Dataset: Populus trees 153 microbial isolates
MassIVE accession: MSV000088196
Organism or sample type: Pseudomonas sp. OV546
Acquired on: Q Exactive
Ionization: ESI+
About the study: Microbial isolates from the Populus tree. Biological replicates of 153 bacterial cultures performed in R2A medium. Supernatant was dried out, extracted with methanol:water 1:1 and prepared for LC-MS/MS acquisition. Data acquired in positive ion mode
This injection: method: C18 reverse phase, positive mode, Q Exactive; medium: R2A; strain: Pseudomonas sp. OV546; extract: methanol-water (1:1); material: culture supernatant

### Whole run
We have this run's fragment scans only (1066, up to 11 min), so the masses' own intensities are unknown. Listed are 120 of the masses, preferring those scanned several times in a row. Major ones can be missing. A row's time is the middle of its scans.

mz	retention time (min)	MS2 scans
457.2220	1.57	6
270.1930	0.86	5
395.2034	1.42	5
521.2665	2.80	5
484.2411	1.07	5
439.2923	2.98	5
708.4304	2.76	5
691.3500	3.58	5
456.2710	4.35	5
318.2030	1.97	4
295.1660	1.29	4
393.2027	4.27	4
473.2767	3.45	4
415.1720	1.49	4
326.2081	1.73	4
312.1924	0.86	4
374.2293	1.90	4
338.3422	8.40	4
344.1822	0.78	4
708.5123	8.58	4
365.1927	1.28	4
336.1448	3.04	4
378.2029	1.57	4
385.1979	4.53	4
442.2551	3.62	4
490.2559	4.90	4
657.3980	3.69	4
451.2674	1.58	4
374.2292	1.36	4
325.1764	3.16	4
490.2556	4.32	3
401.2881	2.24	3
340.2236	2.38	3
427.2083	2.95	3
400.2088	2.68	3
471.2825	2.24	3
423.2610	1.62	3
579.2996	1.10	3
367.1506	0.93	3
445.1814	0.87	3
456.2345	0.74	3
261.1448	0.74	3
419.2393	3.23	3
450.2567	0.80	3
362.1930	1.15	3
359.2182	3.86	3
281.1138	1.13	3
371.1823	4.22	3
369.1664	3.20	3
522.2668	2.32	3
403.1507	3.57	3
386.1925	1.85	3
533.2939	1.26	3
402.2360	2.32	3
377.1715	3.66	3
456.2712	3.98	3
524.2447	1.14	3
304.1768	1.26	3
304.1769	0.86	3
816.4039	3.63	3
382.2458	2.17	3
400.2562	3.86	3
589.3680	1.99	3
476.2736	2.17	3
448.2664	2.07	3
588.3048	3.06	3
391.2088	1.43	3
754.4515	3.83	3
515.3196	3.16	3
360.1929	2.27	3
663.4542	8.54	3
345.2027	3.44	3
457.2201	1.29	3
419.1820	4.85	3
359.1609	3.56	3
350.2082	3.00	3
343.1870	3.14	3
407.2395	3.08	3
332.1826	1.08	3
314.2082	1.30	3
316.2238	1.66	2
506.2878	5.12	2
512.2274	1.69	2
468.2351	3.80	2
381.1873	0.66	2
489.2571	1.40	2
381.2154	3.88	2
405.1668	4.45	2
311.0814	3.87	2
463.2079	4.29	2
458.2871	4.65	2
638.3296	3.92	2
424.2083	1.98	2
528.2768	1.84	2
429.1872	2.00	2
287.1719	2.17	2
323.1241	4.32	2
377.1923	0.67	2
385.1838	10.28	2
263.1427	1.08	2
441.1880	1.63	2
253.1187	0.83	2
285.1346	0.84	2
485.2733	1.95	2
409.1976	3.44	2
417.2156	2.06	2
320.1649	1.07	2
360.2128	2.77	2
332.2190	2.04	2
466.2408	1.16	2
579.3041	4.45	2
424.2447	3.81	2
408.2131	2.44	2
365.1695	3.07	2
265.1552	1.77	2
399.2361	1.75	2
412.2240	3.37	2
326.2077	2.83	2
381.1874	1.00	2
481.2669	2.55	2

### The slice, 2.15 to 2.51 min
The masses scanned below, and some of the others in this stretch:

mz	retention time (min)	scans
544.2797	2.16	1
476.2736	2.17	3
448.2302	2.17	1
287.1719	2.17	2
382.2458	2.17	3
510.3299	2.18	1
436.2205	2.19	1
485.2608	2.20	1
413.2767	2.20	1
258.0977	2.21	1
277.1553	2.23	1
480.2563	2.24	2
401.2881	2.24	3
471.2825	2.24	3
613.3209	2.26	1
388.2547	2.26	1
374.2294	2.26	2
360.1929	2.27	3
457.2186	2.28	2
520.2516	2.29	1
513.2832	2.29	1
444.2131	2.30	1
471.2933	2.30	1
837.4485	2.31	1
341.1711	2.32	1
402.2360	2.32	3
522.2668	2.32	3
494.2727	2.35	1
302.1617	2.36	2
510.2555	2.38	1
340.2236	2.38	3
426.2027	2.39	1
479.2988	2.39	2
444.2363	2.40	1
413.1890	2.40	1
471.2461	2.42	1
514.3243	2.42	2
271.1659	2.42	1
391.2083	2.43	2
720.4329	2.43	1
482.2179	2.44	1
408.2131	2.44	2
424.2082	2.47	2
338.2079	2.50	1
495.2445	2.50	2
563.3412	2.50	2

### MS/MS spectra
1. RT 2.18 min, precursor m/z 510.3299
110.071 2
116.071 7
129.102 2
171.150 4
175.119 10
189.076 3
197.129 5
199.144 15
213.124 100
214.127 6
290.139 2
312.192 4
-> C25H44N5O6+; most likely C25H43N5O6 as [M+H]+. No structure assigned.
Candidates for C25H43N5O6 [M+H]+, with the chance of each:
CC(C)C(N)C(=O)NC(C(=O)NC(C(=O)N1CCCC1C(=O)N1CCCC1C(=O)O)C(C)C)C(C)C, p=49%
CC(C)C(N)C(=O)NC(C(=O)N1CCCC1C(=O)NC(C(=O)N1CCCC1C(=O)O)C(C)C)C(C)C, p=3%
other, p=48%
Annotated peaks:
m/z 213.124 C10H17N2O3+
m/z 199.144 C10H19N2O2+
m/z 197.129 C10H17N2O2+
m/z 175.119 C6H15N4O2+
m/z 171.150 C9H19N2O+
m/z 116.071 C5H10NO2+

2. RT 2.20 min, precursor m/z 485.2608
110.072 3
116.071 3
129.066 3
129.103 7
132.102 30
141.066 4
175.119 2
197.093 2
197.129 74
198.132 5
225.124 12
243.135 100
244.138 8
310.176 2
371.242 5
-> Ion formula C22H37N4O8+; adduct and structure open.
Annotated peaks:
m/z 243.135 C11H19N2O4+
m/z 225.124 C11H17N2O3+
m/z 197.129 C10H17N2O2+
m/z 132.102 C6H14NO2+

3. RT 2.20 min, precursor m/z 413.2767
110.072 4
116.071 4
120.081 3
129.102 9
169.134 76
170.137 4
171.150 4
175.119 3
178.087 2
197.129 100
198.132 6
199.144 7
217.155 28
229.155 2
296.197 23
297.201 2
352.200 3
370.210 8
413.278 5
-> C20H37N4O5+; most likely C20H36N4O5 as [M+H]+. No structure assigned.
Candidates for C20H36N4O5 [M+H]+, with the chance of each:
CC(C)C(NC(=O)C(NC(=O)C(NC(=O)C1CCCN1)C(C)C)C(C)C)C(=O)O (in silico), p=19%
other, p=81%
Annotated peaks:
m/z 413.278 C20H37N4O5+ (precursor)
m/z 296.197 C15H26N3O3+
m/z 217.155 C10H21N2O3+
m/z 199.144 C10H19N2O2+
m/z 197.129 C10H17N2O2+
m/z 171.150 C9H19N2O+
m/z 169.134 C9H17N2O+
m/z 116.071 C5H10NO2+
m/z 110.072 C5H8N3+

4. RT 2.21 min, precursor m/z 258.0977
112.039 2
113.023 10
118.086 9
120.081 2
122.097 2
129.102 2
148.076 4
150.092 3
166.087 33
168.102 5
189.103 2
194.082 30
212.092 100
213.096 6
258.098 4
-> C11H16NO6+; most likely C11H15NO6 as [M+H]+. No structure assigned. Class: Carboxylic acids and derivatives.
Annotated peaks:
m/z 258.098 C11H16NO6+ (precursor)
m/z 212.092 C10H14NO4+
m/z 194.082 C10H12NO3+
m/z 168.102 C9H14NO2+
m/z 166.087 C9H12NO2+
m/z 148.076 C9H10NO+
m/z 118.086 C5H12NO2+
m/z 113.023 C5H5O3+

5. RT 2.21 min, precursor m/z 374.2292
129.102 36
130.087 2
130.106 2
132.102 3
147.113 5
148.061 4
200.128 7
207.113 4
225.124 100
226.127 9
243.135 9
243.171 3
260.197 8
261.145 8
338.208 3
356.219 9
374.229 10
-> C17H32N3O6+; most likely C17H31N3O6 as [M+H]+. No structure assigned.
Annotated peaks:
m/z 374.229 C17H32N3O6+ (precursor)
m/z 356.219 C17H30N3O5+
m/z 261.145 C11H21N2O5+
m/z 260.197 C12H26N3O3+
m/z 243.135 C11H19N2O4+
m/z 225.124 C11H17N2O3+
m/z 200.128 C10H18NO3+
m/z 148.061 C5H10NO4+
m/z 147.113 C6H15N2O2+

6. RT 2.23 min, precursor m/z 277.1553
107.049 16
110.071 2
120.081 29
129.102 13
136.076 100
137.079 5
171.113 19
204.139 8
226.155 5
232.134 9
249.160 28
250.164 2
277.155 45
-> Ion formula C15H21N2O3+; adduct and structure open.
Annotated peaks:
m/z 277.155 C15H21N2O3+ (precursor)
m/z 249.160 C14H21N2O2+
m/z 232.134 C14H18NO2+
m/z 204.139 C13H18NO+
m/z 171.113 C8H15N2O2+
m/z 107.049 C7H7O+

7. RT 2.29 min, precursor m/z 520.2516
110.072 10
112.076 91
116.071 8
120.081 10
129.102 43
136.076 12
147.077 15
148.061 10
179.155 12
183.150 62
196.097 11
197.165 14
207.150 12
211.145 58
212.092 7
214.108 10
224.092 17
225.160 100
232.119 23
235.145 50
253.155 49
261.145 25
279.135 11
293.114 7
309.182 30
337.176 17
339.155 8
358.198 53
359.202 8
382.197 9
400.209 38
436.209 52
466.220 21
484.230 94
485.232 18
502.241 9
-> C22H38N3O11+; most likely C22H37N3O11 as [M+H]+. No structure assigned.
Annotated peaks:
m/z 502.241 C22H36N3O10+
m/z 484.230 C22H34N3O9+
m/z 466.220 C22H32N3O8+
m/z 436.209 C21H30N3O7+
m/z 400.209 C18H30N3O7+
m/z 382.197 C18H28N3O6+
m/z 358.198 C16H28N3O6+
m/z 339.155 C16H23N2O6+
m/z 337.176 C17H25N2O5+
m/z 309.182 C16H25N2O4+
m/z 279.135 C14H19N2O4+
m/z 261.145 C11H21N2O5+
m/z 253.155 C13H21N2O3+
m/z 235.145 C13H19N2O2+
m/z 232.119 C10H18NO5+
m/z 225.160 C12H21N2O2+
m/z 224.092 C11H14NO4+
m/z 214.108 C10H16NO4+
m/z 212.092 C10H14NO4+
m/z 211.145 C11H19N2O2+
m/z 207.150 C12H19N2O+
m/z 197.165 C11H21N2O+
m/z 196.097 C10H14NO3+
m/z 183.150 C10H19N2O+
m/z 179.155 C11H19N2+
m/z 148.061 C5H10NO4+
m/z 147.077 C5H11N2O3+
m/z 116.071 C5H10NO2+
m/z 112.076 C6H10NO+
m/z 110.072 C5H8N3+

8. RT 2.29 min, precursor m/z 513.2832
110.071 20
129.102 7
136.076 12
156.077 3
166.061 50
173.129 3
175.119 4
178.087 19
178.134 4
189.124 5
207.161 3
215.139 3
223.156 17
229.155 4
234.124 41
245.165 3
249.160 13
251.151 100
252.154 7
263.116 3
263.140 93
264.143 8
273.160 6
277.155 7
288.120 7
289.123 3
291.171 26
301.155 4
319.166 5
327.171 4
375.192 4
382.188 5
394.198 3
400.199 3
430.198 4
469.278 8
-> C26H37N6O5+; most likely C26H36N6O5 as [M+H]+. No structure assigned.
Candidates for C26H36N6O5 [M+H]+, with the chance of each:
Angiotensin I/II (5-8), CCC(C)C(N)C(=O)NC(Cc1cnc[nH]1)C(=O)N1CCCC1C(=O)NC(Cc1ccccc1)C(=O)O, p=11%
CC(C)CC(N)C(=O)NC(Cc1cnc[nH]1)C(=O)N1CCCC1C(=O)NC(Cc1ccccc1)C(=O)O (in silico), p=3%
other, p=86%
Annotated peaks:
m/z 382.188 C20H24N5O3+
m/z 327.171 C19H23N2O3+
m/z 301.155 C17H21N2O3+
m/z 291.171 C16H23N2O3+
m/z 277.155 C15H21N2O3+
m/z 273.160 C16H21N2O2+
m/z 263.140 C14H19N2O3+
m/z 251.151 C12H19N4O2+
m/z 249.160 C14H21N2O2+
m/z 234.124 C12H16N3O2+
m/z 229.155 C11H21N2O3+
m/z 223.156 C11H19N4O+
m/z 189.124 C8H17N2O3+
m/z 178.134 C10H16N3+
m/z 178.087 C10H12NO2+
m/z 166.061 C7H8N3O2+
m/z 110.071 C5H8N3+

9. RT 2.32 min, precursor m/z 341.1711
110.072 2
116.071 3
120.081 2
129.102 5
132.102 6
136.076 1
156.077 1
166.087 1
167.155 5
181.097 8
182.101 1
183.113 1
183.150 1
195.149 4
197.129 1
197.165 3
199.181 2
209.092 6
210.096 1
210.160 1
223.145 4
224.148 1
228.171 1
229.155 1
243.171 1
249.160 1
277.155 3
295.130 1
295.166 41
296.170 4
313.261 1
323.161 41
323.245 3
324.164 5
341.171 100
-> Ion formula C16H25N2O6+; adduct and structure open.
Annotated peaks:
m/z 341.171 C16H25N2O6+ (precursor)
m/z 323.161 C16H23N2O5+
m/z 295.166 C15H23N2O4+
m/z 277.155 C15H21N2O3+
m/z 223.145 C12H19N2O2+
m/z 209.092 C10H13N2O3+
m/z 197.165 C11H21N2O+
m/z 195.149 C11H19N2O+
m/z 181.097 C9H13N2O2+
m/z 167.155 C10H19N2+
m/z 132.102 C6H14NO2+
m/z 116.071 C5H10NO2+

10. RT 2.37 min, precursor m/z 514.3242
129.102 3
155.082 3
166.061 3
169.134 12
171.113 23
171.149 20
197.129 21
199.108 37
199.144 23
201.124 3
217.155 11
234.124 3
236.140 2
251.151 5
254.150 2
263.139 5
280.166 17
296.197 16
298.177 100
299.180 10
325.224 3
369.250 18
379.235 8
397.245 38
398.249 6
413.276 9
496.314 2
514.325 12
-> C24H44N5O7+; most likely C24H43N5O7 as [M+H]+. No structure assigned. Class: Polypeptides.
Candidates for C24H43N5O7 [M+H]+, with the chance of each:
CC(C)C(NC(=O)C(NC(=O)C(NC(=O)C1CCCN1C(=O)C(N)C(C)O)C(C)C)C(C)C)C(=O)O (in silico), p=11%
other, p=89%
Annotated peaks:
m/z 514.325 C24H44N5O7+ (precursor)
m/z 413.276 C20H37N4O5+
m/z 397.245 C19H33N4O5+
m/z 379.235 C19H31N4O4+
m/z 369.250 C18H33N4O4+
m/z 298.177 C14H24N3O4+
m/z 296.197 C15H26N3O3+
m/z 280.166 C14H22N3O3+
m/z 263.139 C14H19N2O3+
m/z 251.151 C12H19N4O2+
m/z 217.155 C10H21N2O3+
m/z 199.144 C10H19N2O2+
m/z 199.108 C9H15N2O3+
m/z 197.129 C10H17N2O2+
m/z 171.149 C9H19N2O+
m/z 171.113 C8H15N2O2+
m/z 169.134 C9H17N2O+

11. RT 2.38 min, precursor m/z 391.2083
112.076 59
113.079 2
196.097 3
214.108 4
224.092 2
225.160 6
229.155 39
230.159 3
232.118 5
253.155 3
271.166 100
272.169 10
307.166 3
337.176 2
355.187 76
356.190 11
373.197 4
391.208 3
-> C17H31N2O8+; most likely C17H30N2O8 as [M+H]+. No structure assigned.
Annotated peaks:
m/z 391.208 C17H31N2O8+ (precursor)
m/z 355.187 C17H27N2O6+
m/z 271.166 C13H23N2O4+
m/z 232.118 C10H18NO5+
m/z 229.155 C11H21N2O3+
m/z 225.160 C12H21N2O2+
m/z 112.076 C6H10NO+

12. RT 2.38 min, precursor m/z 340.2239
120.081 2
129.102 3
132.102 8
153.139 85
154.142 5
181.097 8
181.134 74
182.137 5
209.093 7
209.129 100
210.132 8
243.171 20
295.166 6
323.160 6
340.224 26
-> C17H30N3O4+; most likely C17H29N3O4 as [M+H]+. No structure assigned.
Annotated peaks:
m/z 340.224 C17H30N3O4+ (precursor)
m/z 295.166 C15H23N2O4+
m/z 243.171 C12H23N2O3+
m/z 209.129 C11H17N2O2+
m/z 209.093 C10H13N2O3+
m/z 181.134 C10H17N2O+
m/z 181.097 C9H13N2O2+
m/z 153.139 C9H17N2+
m/z 132.102 C6H14NO2+

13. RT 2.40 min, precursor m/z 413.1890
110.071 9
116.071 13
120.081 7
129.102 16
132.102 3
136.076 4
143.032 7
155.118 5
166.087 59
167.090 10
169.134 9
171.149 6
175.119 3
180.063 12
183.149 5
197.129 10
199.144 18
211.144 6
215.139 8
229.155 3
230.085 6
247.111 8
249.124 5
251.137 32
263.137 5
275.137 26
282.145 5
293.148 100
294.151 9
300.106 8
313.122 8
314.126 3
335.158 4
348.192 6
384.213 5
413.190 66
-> Comes out with scan 11, and the two masses fit one molecule, C17H30N2O8, as [M+H]+ there and [M+Na]+ here. That would make the ion C17H30N2NaO8+.
Annotated peaks:
m/z 413.190 C17H30N2NaO8+ (precursor)
m/z 300.106 C11H19NNaO7+
m/z 293.148 C13H22N2NaO4+
m/z 275.137 C13H20N2NaO3+
m/z 263.137 C12H20N2NaO3+
m/z 251.137 C11H20N2NaO3+
m/z 215.139 C10H19N2O3+
m/z 211.144 C11H19N2O2+
m/z 199.144 C10H19N2O2+
m/z 197.129 C10H17N2O2+
m/z 183.149 C10H19N2O+
m/z 180.063 C7H11NNaO3+
m/z 171.149 C9H19N2O+
m/z 169.134 C9H17N2O+
m/z 166.087 C9H12NO2+
m/z 155.118 C8H15N2O+
m/z 143.032 C4H8NaO4+
m/z 116.071 C5H10NO2+

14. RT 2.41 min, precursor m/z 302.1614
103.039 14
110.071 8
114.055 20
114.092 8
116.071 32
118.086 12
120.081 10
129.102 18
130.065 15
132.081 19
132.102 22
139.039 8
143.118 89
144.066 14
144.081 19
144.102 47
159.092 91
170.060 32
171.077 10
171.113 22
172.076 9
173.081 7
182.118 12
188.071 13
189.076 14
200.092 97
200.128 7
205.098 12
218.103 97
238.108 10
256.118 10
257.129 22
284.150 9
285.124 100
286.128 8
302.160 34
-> Tentative composition C14H24NO6+. This scan alone may not settle the call.
Annotated peaks:
m/z 302.160 C14H24NO6+ (precursor)
m/z 284.150 C14H22NO5+
m/z 256.118 C12H18NO5+
m/z 238.108 C12H16NO4+
m/z 218.103 C9H16NO5+
m/z 200.128 C10H18NO3+
m/z 200.092 C9H14NO4+
m/z 189.076 C8H13O5+
m/z 188.071 C11H10NO2+
m/z 182.118 C10H16NO2+
m/z 173.081 C8H13O4+
m/z 172.076 C11H10NO+
m/z 170.060 C11H8NO+
m/z 144.102 C7H14NO2+
m/z 144.081 C10H10N+
m/z 144.066 C6H10NO3+
m/z 139.039 C7H7O3+
m/z 132.102 C6H14NO2+
m/z 132.081 C9H10N+
m/z 130.065 C9H8N+
m/z 118.086 C5H12NO2+
m/z 116.071 C5H10NO2+
m/z 114.092 C6H12NO+
m/z 114.055 C5H8NO2+
m/z 103.039 C4H7O3+

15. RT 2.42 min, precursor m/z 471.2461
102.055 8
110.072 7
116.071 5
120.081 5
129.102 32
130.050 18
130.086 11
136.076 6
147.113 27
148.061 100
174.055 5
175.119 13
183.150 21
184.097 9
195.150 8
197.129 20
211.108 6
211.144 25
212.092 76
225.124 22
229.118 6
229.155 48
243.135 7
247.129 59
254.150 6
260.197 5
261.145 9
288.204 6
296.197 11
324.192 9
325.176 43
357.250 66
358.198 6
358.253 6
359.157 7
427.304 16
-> C21H35N4O8+; most likely C21H34N4O8 as [M+H]+. No structure assigned.
Annotated peaks:
m/z 359.157 C14H23N4O7+
m/z 358.198 C16H28N3O6+
m/z 357.250 C17H33N4O4+
m/z 325.176 C16H25N2O5+
m/z 324.192 C16H26N3O4+
m/z 296.197 C15H26N3O3+
m/z 261.145 C11H21N2O5+
m/z 260.197 C12H26N3O3+
m/z 254.150 C12H20N3O3+
m/z 247.129 C10H19N2O5+
m/z 243.135 C11H19N2O4+
m/z 229.155 C11H21N2O3+
m/z 229.118 C10H17N2O4+
m/z 225.124 C11H17N2O3+
m/z 212.092 C10H14NO4+
m/z 211.144 C11H19N2O2+
m/z 211.108 C10H15N2O3+
m/z 197.129 C10H17N2O2+
m/z 195.150 C11H19N2O+
m/z 184.097 C9H14NO3+
m/z 183.150 C10H19N2O+
m/z 175.119 C6H15N4O2+
m/z 174.055 C10H8NO2+
m/z 148.061 C5H10NO4+
m/z 147.113 C6H15N2O2+
m/z 130.086 C6H12NO2+
m/z 130.050 C5H8NO3+
m/z 116.071 C5H10NO2+
m/z 110.072 C5H8N3+
m/z 102.055 C4H8NO2+

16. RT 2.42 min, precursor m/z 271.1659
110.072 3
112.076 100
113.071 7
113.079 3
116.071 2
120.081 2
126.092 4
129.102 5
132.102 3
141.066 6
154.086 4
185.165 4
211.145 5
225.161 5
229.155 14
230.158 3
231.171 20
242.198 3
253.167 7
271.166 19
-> Ion formula C13H23N2O4+; adduct and structure open.
Annotated peaks:
m/z 271.166 C13H23N2O4+ (precursor)
m/z 229.155 C11H21N2O3+
m/z 225.161 C12H21N2O2+
m/z 211.145 C11H19N2O2+
m/z 154.086 C8H12NO2+
m/z 141.066 C6H9N2O2+
m/z 113.071 C5H9N2O+
m/z 112.076 C6H10NO+

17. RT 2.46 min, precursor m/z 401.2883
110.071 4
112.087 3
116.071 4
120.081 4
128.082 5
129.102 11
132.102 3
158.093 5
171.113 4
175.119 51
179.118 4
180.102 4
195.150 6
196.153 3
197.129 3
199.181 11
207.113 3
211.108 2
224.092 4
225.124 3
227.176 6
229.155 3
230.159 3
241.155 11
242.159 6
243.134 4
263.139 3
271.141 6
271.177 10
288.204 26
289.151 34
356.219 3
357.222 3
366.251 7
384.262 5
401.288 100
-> Ion formula C18H37N6O4+; adduct and structure open. Class: Polypeptides. May be an in-source fragment.
Annotated peaks:
m/z 401.288 C18H37N6O4+ (precursor)
m/z 384.262 C18H34N5O4+
m/z 366.251 C18H32N5O3+
m/z 288.204 C12H26N5O3+
m/z 271.177 C12H23N4O3+
m/z 271.141 C11H19N4O4+
m/z 243.134 C11H19N2O4+
m/z 241.155 C12H21N2O3+
m/z 229.155 C11H21N2O3+
m/z 227.176 C12H23N2O2+
m/z 225.124 C11H17N2O3+
m/z 211.108 C10H15N2O3+
m/z 207.113 C11H15N2O2+
m/z 199.181 C11H23N2O+
m/z 197.129 C10H17N2O2+
m/z 195.150 C11H19N2O+
m/z 180.102 C10H14NO2+
m/z 179.118 C10H15N2O+
m/z 175.119 C6H15N4O2+
m/z 171.113 C8H15N2O2+
m/z 158.093 C6H12N3O2+
m/z 132.102 C6H14NO2+
m/z 128.082 C5H10N3O+
m/z 116.071 C5H10NO2+
m/z 112.087 C5H10N3+
m/z 110.071 C5H8N3+

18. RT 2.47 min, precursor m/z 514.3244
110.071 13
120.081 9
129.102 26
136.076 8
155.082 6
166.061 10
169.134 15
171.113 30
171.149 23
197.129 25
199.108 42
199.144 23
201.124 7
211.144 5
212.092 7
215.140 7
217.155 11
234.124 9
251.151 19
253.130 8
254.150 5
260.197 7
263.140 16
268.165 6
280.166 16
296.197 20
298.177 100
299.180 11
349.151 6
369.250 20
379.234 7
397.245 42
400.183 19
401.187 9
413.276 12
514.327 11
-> C24H44N5O7+; most likely C24H43N5O7 as [M+H]+. No structure assigned.
Candidates for C24H43N5O7 [M+H]+, with the chance of each:
CC(C)C(NC(=O)C(NC(=O)C(NC(=O)C1CCCN1C(=O)C(N)C(C)O)C(C)C)C(C)C)C(=O)O (in silico), p=11%
other, p=89%
Annotated peaks:
m/z 514.327 C24H44N5O7+ (precursor)
m/z 413.276 C20H37N4O5+
m/z 400.183 C16H26N5O7+
m/z 397.245 C19H33N4O5+
m/z 379.234 C19H31N4O4+
m/z 369.250 C18H33N4O4+
m/z 298.177 C14H24N3O4+
m/z 296.197 C15H26N3O3+
m/z 280.166 C14H22N3O3+
m/z 268.165 C13H22N3O3+
m/z 263.140 C14H19N2O3+
m/z 260.197 C12H26N3O3+
m/z 254.150 C12H20N3O3+
m/z 253.130 C11H17N4O3+
m/z 251.151 C12H19N4O2+
m/z 234.124 C12H16N3O2+
m/z 217.155 C10H21N2O3+
m/z 215.140 C10H19N2O3+
m/z 212.092 C10H14NO4+
m/z 211.144 C11H19N2O2+
m/z 201.124 C9H17N2O3+
m/z 199.144 C10H19N2O2+
m/z 199.108 C9H15N2O3+
m/z 197.129 C10H17N2O2+
m/z 171.149 C9H19N2O+
m/z 171.113 C8H15N2O2+
m/z 169.134 C9H17N2O+
m/z 166.061 C7H8N3O2+
m/z 155.082 C7H11N2O2+
m/z 110.071 C5H8N3+

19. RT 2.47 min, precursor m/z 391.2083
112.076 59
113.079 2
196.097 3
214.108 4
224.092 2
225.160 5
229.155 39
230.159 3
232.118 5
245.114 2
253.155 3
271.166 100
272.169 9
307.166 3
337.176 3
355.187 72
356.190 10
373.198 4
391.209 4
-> C17H31N2O8+; most likely C17H30N2O8 as [M+H]+. No structure assigned.
Annotated peaks:
m/z 391.209 C17H31N2O8+ (precursor)
m/z 355.187 C17H27N2O6+
m/z 271.166 C13H23N2O4+
m/z 232.118 C10H18NO5+
m/z 229.155 C11H21N2O3+
m/z 225.160 C12H21N2O2+
m/z 112.076 C6H10NO+

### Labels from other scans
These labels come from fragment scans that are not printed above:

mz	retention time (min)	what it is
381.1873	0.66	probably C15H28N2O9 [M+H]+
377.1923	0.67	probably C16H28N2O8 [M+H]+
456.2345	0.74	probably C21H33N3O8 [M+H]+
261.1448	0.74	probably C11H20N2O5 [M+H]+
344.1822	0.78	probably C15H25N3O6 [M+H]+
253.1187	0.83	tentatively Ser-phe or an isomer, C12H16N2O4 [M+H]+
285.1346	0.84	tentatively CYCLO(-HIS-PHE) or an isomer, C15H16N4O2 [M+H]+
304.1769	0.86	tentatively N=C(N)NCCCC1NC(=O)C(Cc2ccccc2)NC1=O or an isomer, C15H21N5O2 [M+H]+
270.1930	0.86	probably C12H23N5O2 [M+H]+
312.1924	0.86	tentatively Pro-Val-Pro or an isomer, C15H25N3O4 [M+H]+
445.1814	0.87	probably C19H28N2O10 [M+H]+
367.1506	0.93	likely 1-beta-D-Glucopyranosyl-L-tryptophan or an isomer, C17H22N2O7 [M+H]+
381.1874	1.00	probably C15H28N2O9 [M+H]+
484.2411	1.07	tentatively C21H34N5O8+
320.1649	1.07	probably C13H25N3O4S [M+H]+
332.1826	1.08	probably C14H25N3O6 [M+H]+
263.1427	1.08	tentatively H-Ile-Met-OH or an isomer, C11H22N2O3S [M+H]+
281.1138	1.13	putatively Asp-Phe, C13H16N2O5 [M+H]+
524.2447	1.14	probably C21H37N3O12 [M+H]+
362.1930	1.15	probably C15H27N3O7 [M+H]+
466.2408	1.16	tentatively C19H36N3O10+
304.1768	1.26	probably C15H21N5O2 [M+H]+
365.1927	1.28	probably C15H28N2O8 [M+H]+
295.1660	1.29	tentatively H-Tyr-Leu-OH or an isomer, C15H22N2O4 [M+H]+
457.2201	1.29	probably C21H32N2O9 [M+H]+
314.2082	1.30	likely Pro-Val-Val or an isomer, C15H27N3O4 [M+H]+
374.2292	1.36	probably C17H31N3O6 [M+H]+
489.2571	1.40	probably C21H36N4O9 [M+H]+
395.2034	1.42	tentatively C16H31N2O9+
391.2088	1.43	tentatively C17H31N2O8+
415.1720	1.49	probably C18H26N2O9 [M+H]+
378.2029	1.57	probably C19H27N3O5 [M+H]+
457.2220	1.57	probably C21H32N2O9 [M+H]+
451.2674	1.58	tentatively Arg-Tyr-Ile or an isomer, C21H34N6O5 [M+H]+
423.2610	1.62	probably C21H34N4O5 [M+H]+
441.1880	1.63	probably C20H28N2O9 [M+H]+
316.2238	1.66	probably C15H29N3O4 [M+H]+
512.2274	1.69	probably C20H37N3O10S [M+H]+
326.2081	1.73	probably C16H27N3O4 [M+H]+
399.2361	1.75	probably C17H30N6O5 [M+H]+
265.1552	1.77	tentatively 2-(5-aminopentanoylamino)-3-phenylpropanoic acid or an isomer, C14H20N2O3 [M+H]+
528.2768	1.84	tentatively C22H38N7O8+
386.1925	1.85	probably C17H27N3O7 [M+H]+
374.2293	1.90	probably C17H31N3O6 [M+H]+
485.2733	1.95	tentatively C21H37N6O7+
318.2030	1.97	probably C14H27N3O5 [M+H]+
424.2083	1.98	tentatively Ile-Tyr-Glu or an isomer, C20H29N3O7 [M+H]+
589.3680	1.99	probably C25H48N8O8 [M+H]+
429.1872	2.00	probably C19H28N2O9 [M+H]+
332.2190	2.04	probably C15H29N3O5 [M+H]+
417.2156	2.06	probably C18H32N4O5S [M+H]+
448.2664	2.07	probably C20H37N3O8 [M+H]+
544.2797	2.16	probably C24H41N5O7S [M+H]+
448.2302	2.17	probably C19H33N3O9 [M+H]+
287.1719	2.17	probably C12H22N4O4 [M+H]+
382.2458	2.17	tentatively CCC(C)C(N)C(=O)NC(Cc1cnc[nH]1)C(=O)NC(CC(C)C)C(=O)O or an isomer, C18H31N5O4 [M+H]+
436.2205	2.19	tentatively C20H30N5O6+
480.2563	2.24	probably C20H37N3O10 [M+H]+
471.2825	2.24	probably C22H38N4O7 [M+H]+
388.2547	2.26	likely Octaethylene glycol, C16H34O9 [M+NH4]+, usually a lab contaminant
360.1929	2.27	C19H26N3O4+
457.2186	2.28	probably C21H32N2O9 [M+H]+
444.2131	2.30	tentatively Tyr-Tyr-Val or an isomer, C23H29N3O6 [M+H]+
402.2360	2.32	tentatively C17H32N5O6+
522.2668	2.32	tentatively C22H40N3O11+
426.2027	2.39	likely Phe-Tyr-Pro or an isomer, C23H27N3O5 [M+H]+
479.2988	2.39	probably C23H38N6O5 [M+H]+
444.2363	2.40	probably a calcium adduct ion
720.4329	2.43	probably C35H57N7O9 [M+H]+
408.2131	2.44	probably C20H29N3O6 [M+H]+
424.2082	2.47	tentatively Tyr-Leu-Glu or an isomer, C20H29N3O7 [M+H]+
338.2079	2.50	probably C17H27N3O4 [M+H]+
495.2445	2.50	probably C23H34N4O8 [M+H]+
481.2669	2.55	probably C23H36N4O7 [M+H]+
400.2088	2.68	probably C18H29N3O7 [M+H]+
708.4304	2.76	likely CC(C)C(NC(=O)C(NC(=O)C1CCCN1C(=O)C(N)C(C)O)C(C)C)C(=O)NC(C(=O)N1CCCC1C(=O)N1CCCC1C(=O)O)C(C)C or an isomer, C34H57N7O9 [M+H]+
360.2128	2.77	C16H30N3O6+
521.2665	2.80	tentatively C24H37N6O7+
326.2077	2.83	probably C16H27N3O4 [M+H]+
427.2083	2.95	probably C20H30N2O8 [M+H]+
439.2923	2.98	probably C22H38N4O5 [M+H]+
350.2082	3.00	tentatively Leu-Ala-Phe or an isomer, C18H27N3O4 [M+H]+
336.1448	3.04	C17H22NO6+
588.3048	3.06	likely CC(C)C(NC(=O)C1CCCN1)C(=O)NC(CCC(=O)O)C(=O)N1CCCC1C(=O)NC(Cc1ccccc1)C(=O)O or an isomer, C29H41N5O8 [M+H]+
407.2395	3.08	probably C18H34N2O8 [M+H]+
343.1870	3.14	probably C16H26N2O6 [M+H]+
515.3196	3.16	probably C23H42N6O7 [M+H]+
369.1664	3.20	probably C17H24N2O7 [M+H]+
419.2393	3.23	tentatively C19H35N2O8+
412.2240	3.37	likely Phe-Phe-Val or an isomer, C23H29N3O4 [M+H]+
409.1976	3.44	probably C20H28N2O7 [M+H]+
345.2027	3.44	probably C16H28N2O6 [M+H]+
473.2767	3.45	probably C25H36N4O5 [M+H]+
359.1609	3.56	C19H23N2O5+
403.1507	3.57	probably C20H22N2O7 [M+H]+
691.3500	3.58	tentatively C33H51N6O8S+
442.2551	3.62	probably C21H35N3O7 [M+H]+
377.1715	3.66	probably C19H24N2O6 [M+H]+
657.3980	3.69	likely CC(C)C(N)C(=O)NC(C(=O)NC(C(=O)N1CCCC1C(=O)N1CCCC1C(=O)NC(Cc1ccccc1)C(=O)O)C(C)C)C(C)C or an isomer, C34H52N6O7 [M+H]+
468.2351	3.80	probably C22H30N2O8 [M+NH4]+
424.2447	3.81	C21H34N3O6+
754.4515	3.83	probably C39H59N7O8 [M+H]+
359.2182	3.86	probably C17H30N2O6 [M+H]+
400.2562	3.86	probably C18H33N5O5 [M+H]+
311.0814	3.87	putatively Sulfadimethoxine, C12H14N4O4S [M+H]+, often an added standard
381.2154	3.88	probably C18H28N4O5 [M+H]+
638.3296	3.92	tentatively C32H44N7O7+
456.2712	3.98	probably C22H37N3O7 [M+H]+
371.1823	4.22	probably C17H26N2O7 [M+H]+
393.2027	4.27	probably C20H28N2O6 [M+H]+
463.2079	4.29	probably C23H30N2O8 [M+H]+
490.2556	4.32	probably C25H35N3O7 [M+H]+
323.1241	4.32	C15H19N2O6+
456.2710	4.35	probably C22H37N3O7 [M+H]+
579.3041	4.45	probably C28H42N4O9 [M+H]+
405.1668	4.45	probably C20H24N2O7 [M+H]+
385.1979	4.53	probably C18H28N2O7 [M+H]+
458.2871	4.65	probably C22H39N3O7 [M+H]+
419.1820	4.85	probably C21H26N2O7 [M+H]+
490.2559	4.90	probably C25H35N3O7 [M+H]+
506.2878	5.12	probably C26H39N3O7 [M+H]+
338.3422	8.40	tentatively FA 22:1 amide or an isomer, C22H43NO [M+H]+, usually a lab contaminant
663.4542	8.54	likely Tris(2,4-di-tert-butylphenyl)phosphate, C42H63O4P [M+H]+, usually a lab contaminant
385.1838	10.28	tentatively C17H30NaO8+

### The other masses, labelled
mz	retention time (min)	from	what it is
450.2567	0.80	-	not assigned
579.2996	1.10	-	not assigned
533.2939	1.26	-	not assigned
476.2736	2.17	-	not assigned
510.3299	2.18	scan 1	probably C25H43N5O6 [M+H]+
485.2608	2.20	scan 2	C22H37N4O8+
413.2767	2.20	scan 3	probably C20H36N4O5 [M+H]+
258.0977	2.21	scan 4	probably C11H15NO6 [M+H]+
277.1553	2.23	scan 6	C15H21N2O3+
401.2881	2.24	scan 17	C18H37N6O4+
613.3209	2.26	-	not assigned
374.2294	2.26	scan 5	probably C17H31N3O6 [M+H]+
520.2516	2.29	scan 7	probably C22H37N3O11 [M+H]+
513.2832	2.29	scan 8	probably C26H36N6O5 [M+H]+
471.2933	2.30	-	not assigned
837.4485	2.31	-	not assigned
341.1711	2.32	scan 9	C16H25N2O6+
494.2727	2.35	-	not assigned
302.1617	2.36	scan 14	tentatively C14H24NO6+
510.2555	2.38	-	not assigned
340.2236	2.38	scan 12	probably C17H29N3O4 [M+H]+
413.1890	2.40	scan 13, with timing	probably [M+Na]+ of the molecule that gives 391.2083 (C17H30N2O8)
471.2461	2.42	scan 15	probably C21H34N4O8 [M+H]+
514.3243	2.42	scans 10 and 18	probably C24H43N5O7 [M+H]+
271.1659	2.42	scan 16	C13H23N2O4+
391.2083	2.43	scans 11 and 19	probably C17H30N2O8 [M+H]+
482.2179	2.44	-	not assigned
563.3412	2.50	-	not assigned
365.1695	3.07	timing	probably [M+Na]+ of the molecule that gives 343.1870 (C16H26N2O6)
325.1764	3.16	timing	probably [M+H-H2O]+ of the molecule that gives 343.1870 (C16H26N2O6)
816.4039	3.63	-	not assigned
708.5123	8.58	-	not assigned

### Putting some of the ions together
- At 2.43 min, 2 masses probably come from one molecule, C17H30N2O8: 391.2083 [M+H]+ and 413.1890 [M+Na]+.
- At 3.14 min, 3 masses probably come from one molecule, C16H26N2O6: 343.1870 [M+H]+, 365.1695 [M+Na]+ and 325.1764 [M+H-H2O]+.